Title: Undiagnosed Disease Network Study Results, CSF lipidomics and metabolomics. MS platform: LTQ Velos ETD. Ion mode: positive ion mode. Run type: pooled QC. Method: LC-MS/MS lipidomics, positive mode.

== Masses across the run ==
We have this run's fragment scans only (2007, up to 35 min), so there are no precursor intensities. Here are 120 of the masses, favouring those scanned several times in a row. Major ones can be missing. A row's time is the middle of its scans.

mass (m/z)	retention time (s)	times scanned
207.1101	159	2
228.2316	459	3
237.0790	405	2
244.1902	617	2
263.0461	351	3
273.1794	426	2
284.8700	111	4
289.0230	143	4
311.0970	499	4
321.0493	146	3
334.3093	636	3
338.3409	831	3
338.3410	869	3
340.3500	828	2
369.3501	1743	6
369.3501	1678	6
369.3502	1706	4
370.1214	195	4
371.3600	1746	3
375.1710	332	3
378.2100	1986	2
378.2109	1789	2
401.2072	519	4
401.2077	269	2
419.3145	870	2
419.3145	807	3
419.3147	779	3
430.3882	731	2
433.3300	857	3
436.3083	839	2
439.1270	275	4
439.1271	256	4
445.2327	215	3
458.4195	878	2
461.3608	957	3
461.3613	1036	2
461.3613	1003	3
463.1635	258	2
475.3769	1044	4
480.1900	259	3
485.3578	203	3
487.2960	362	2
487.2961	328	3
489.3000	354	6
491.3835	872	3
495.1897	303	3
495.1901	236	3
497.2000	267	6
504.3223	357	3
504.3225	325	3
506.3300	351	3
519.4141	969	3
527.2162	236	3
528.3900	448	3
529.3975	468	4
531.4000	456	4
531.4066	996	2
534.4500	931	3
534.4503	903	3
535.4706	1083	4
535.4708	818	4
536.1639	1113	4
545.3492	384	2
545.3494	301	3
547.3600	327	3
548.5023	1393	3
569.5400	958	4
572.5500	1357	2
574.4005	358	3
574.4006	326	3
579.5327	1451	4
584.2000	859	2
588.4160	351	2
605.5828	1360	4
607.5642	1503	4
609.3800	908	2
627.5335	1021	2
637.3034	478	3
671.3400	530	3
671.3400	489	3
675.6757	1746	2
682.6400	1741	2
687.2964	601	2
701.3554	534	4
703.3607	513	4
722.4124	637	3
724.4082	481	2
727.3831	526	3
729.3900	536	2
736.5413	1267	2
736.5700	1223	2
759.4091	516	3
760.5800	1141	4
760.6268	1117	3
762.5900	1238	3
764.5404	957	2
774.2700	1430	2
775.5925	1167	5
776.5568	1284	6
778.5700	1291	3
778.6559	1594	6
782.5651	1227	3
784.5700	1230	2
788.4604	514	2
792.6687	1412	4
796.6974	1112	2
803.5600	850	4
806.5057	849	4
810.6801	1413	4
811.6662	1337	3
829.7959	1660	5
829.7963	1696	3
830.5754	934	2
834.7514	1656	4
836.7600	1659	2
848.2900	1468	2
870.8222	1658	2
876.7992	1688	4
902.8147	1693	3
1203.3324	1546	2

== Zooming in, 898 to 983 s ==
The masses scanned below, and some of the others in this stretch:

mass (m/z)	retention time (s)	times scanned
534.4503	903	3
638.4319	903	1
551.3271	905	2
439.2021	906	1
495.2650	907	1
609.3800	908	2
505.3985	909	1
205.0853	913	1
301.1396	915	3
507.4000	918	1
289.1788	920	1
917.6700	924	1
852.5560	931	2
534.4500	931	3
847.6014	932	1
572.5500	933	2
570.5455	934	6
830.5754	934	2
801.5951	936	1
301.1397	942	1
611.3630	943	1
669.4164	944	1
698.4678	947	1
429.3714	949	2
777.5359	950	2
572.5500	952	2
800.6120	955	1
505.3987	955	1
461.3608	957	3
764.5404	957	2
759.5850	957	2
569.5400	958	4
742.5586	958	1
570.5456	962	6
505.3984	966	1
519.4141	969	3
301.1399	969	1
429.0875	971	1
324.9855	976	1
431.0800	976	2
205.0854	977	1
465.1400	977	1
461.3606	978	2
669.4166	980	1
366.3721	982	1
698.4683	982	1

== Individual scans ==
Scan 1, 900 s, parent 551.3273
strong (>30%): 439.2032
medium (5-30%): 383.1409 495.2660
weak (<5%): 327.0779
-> Precursor loses C4H8 to 495.2660. Assigned product ions: 495.2660 C30H40O4P+, 439.2032 C26H32O4P+, 383.1409 C22H24O4P+. Tentatively bis(2,4-ditert-butylphenyl) phenyl phosphate, CC(C)(C)c1ccc(OP(=O)(Oc2ccccc2)Oc2ccc(C(C)(C)C)cc2C(C)(C)C)c(C(C)(C)C)c1 (C34H47O4P, [M+H]+). Likely class: Organic phosphoric acids and derivatives.
Ranked candidates for C34H47O4P [M+H]+: bis(2,4-ditert-butylphenyl) phenyl phosphate, CC(C)(C)c1ccc(OP(=O)(Oc2ccccc2)Oc2ccc(C(C)(C)C)cc2C(C)(C)C)c(C(C)(C)C)c1 (0.55); other (0.45)

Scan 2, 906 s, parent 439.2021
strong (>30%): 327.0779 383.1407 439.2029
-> Precursor loses C4H8 to 383.1407. Fragments: 383.1407 C22H24O4P+, 327.0779 C18H16O4P+. Likely formula C26H31O4P ([M+H]+, ion C26H32O4P+).

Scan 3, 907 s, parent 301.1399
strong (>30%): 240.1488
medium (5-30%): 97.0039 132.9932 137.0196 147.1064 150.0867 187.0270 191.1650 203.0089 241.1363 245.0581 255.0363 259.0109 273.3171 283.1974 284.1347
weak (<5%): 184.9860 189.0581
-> Tentative composition C16H22NaO4+.
Ranked candidates for C16H22O4 [M+Na]+: Dibutyl phthalate, CCCCOC(=O)c1ccccc1C(=O)OCCCC (0.10); other (0.90)

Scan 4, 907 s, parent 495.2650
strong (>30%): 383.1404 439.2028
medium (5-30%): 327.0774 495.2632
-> Precursor loses C4H8 to 439.2028. Peaks explained: 439.2028 C26H32O4P+, 383.1404 C22H24O4P+, 327.0774 C18H16O4P+. Tentatively tris(4-tert-butylphenyl) phosphate, CC(C)(C)c1ccc(OP(=O)(Oc2ccc(C(C)(C)C)cc2)Oc2ccc(C(C)(C)C)cc2)cc1 (C30H39O4P, [M+H]+). Likely class: Organic phosphoric acids and derivatives.
Ranked candidates for C30H39O4P [M+H]+: tris(4-tert-butylphenyl) phosphate, CC(C)(C)c1ccc(OP(=O)(Oc2ccc(C(C)(C)C)cc2)Oc2ccc(C(C)(C)C)cc2)cc1 (0.53); Tris(tert-butylphenyl) phosphate, CC(C)(C)c1ccccc1OP(=O)(Oc1ccccc1C(C)(C)C)Oc1ccccc1C(C)(C)C (0.09); tris[4-(2-methylpropyl)phenyl] phosphate, CC(C)Cc1ccc(OP(=O)(Oc2ccc(CC(C)C)cc2)Oc2ccc(CC(C)C)cc2)cc1 (0.06); other (0.32)

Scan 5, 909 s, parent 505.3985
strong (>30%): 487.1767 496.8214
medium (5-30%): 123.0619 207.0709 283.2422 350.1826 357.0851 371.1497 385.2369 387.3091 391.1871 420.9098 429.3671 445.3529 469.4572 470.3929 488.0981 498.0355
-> Tentative composition C30H53N2O4+. This scan alone may not settle the call. Much of the strong signal is not assigned to this ion.

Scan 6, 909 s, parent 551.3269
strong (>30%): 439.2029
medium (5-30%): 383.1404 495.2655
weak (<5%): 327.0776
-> Precursor loses C4H8 to 495.2655. Fragments: 495.2655 C30H40O4P+, 439.2029 C26H32O4P+, 383.1404 C22H24O4P+. Tentatively bis(2,4-ditert-butylphenyl) phenyl phosphate, CC(C)(C)c1ccc(OP(=O)(Oc2ccccc2)Oc2ccc(C(C)(C)C)cc2C(C)(C)C)c(C(C)(C)C)c1 (C34H47O4P, [M+H]+). Likely class: Organic phosphoric acids and derivatives.
Ranked candidates for C34H47O4P [M+H]+: bis(2,4-ditert-butylphenyl) phenyl phosphate, CC(C)(C)c1ccc(OP(=O)(Oc2ccccc2)Oc2ccc(C(C)(C)C)cc2C(C)(C)C)c(C(C)(C)C)c1 (0.55); other (0.45)

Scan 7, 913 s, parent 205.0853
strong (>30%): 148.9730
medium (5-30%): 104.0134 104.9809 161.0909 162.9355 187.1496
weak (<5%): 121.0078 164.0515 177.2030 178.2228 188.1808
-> Tentative composition C12H13O3+. This scan alone may not settle the call. Much of the strong signal is not assigned to this ion.

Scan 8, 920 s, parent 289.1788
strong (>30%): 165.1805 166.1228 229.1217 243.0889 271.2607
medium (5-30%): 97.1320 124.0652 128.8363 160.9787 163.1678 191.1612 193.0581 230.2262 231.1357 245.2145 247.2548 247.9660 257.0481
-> Tentative composition C18H25O3+. This scan alone may not settle the call. Much of the strong signal is not assigned to this ion.

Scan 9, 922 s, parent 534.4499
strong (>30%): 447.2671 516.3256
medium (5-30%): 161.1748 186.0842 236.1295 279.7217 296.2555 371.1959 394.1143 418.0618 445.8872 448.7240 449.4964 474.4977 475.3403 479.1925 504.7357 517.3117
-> Tentative composition C33H60NO4+. This scan alone may not settle the call. Much of the strong signal is not assigned to this ion.

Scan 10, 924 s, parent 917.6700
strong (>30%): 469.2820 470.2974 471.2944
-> Tentative composition C56H92NaO8+. The selected precursor is its M+2 isotope peak.

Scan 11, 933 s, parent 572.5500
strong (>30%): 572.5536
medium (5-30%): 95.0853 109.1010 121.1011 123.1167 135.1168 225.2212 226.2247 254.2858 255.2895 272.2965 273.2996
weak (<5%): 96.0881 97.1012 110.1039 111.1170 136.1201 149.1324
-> Fragments with one fitting formula: 135.1168 C10H15+, 123.1167 C9H15+, 121.1011 C9H13+, 109.1010 C8H13+, 95.0853 C7H11+.

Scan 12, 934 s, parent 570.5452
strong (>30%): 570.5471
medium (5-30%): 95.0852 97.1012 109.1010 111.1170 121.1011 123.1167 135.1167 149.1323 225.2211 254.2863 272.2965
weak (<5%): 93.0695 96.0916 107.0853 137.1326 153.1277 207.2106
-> Fragments with one fitting formula: 135.1167 C10H15+, 123.1167 C9H15+, 121.1011 C9H13+, 109.1010 C8H13+, 95.0852 C7H11+.

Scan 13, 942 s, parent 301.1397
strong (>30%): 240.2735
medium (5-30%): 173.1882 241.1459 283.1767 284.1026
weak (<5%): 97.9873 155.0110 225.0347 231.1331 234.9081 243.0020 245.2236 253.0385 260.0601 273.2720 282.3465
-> The ion is C16H22NaO4+. Another ion of the same compound would help confirm this.

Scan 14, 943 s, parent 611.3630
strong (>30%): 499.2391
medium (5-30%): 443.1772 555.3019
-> Precursor loses C4H8 to 555.3019. Assigned product ions: 555.3019 C36H44O3P+, 499.2391 C32H36O3P+, 443.1772 C28H28O3P+. Tentative composition C40H52O3P+.
Ranked candidates for C40H51O3P [M+H]+: CC(C)(C)c1ccc(OP(Oc2ccc(-c3ccccc3)cc2)Oc2ccc(C(C)(C)C)cc2C(C)(C)C)c(C(C)(C)C)c1 (in silico) (0.10); other (0.90)

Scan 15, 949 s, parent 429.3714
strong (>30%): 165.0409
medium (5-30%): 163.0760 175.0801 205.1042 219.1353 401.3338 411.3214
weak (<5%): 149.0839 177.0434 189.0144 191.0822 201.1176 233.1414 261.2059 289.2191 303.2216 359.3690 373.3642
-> Tentative composition C29H49O2+. This scan alone may not settle the call. Much of the strong signal is not assigned to this ion.

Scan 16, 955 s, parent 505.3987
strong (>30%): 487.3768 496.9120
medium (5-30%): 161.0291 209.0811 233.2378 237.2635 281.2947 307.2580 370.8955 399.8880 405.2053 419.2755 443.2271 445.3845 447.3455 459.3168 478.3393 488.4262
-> Tentative composition C30H53N2O4+. This scan alone may not settle the call. Much of the strong signal is not assigned to this ion.

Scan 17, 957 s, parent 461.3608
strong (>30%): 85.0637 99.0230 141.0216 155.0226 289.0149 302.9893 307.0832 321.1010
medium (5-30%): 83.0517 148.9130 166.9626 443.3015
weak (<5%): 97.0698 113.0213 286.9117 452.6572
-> The ion is C29H49O4+. This scan alone may not settle the call. Much of the strong signal is not assigned to this ion.

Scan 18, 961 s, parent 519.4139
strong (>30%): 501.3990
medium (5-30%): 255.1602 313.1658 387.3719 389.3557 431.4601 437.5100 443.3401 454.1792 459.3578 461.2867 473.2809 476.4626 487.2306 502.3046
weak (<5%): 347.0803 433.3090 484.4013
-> Assigned ions: 459.3578 C28H47N2O3+, 387.3719 C26H47N2+. Tentative composition C31H55N2O4+.

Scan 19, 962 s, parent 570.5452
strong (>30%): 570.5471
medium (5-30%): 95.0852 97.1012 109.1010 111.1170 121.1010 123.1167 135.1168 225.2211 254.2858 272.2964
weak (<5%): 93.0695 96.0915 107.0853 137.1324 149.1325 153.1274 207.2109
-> Fragments with one fitting formula: 135.1168 C10H15+, 123.1167 C9H15+, 121.1010 C9H13+, 109.1010 C8H13+, 95.0852 C7H11+.

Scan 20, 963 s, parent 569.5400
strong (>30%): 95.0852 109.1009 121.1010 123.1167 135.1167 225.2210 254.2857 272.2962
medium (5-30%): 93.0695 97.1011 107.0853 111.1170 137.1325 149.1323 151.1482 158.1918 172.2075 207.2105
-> Fragments with one fitting formula: 135.1167 C10H15+, 123.1167 C9H15+, 121.1010 C9H13+, 109.1009 C8H13+, 95.0852 C7H11+.

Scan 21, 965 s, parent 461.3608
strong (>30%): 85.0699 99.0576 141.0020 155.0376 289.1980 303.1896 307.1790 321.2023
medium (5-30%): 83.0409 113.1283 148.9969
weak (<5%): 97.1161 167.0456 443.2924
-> The ion is C29H49O4+. This scan alone may not settle the call. Much of the strong signal is not assigned to this ion.

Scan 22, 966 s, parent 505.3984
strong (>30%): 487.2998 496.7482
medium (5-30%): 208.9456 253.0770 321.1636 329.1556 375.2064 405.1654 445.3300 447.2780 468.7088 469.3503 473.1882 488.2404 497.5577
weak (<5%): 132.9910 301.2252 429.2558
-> Tentative composition C30H53N2O4+. This scan alone may not settle the call. Much of the strong signal is not assigned to this ion.

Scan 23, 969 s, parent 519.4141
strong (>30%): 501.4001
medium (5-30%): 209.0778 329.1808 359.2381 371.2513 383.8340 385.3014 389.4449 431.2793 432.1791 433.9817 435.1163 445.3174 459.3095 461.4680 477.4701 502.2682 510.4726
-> Tentative composition C31H55N2O4+.

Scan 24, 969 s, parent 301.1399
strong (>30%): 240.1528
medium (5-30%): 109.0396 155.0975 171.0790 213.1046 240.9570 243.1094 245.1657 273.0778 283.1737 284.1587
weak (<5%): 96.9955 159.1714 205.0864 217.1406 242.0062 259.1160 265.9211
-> The ion is C16H22NaO4+. Another ion of the same compound would help confirm this.

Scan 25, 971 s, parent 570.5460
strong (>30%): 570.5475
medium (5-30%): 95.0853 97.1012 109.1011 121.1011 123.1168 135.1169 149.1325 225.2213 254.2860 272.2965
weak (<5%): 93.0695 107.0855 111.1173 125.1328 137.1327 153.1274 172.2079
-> Fragments with one fitting formula: 135.1169 C10H15+, 123.1168 C9H15+, 121.1011 C9H13+, 109.1011 C8H13+, 95.0853 C7H11+.

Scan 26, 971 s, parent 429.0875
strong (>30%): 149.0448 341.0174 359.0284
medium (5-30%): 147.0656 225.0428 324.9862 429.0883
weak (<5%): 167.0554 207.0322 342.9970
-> Likely siloxane background ion.

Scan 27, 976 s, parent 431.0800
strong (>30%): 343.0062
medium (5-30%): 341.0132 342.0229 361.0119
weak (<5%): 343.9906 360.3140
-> Candidate ion formulas, none certain: C22H15N4O4S+, score 0.32; C13H20KN4O10+, score 0.14; C16H16N4NaO9+, score 0.08.

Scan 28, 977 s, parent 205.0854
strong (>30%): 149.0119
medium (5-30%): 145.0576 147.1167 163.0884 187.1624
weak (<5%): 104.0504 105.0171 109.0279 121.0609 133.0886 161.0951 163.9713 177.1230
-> The ion is C12H13O3+. This scan alone may not settle the call. Much of the strong signal is not assigned to this ion.

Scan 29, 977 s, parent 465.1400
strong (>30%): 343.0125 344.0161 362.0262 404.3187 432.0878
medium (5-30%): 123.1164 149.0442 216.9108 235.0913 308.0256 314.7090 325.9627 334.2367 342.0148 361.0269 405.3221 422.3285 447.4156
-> Fragments with one fitting formula: 149.0442 C5H9O5+, 123.1164 C9H15+.

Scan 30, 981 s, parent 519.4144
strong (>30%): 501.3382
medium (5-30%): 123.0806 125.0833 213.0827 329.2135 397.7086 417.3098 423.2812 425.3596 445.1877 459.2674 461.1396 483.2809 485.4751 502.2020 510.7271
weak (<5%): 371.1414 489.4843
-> Tentative composition C31H55N2O4+. This scan alone may not settle the call. Much of the strong signal is not assigned to this ion.

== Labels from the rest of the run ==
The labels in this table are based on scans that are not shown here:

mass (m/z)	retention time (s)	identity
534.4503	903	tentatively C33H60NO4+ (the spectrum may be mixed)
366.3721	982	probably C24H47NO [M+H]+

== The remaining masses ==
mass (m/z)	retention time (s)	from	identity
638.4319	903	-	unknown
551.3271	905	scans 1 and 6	tentatively bis(2,4-ditert-butylphenyl) phenyl phosphate, C34H47O4P [M+H]+, usually a lab contaminant
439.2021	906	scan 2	probably C26H31O4P [M+H]+
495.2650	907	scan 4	tentatively tris(4-tert-butylphenyl) phosphate, C30H39O4P [M+H]+, usually a lab contaminant
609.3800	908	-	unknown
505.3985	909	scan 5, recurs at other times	tentatively C30H53N2O4+ (the spectrum may be mixed) (perhaps background, or a peak's tail)
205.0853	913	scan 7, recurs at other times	tentatively C12H13O3+ (the spectrum may be mixed) (perhaps background, or a peak's tail)
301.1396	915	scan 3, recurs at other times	tentatively C16H22NaO4+ (perhaps background, or a peak's tail)
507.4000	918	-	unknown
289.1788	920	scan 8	tentatively C18H25O3+ (the spectrum may be mixed)
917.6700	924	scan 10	perhaps an isotope peak of C56H92NaO8+
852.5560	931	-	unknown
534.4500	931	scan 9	tentatively C33H60NO4+ (the spectrum may be mixed)
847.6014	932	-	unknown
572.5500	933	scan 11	unknown
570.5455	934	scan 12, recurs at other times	unknown (perhaps background, or a peak's tail)
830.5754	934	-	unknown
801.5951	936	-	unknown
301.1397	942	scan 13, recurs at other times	probably C16H22NaO4+ (perhaps background, or a peak's tail)
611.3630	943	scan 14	tentatively C40H52O3P+
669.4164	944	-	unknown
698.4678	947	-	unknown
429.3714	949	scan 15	tentatively C29H49O2+ (the spectrum may be mixed)
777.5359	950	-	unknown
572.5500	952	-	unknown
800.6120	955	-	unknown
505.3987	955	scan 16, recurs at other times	tentatively C30H53N2O4+ (the spectrum may be mixed) (perhaps background, or a peak's tail)
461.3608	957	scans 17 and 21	probably C29H49O4+ (the spectrum may be mixed)
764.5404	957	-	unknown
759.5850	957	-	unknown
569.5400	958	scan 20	unknown
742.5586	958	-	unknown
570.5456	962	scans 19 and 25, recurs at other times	unknown (perhaps background, or a peak's tail)
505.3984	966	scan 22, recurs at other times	tentatively C30H53N2O4+ (the spectrum may be mixed) (perhaps background, or a peak's tail)
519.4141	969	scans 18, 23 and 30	tentatively C31H55N2O4+
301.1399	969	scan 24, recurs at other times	probably C16H22NaO4+ (perhaps background, or a peak's tail)
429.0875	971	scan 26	probably a siloxane background ion
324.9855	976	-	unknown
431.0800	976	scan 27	unknown
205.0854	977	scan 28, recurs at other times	probably C12H13O3+ (the spectrum may be mixed) (perhaps background, or a peak's tail)
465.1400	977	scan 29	unknown
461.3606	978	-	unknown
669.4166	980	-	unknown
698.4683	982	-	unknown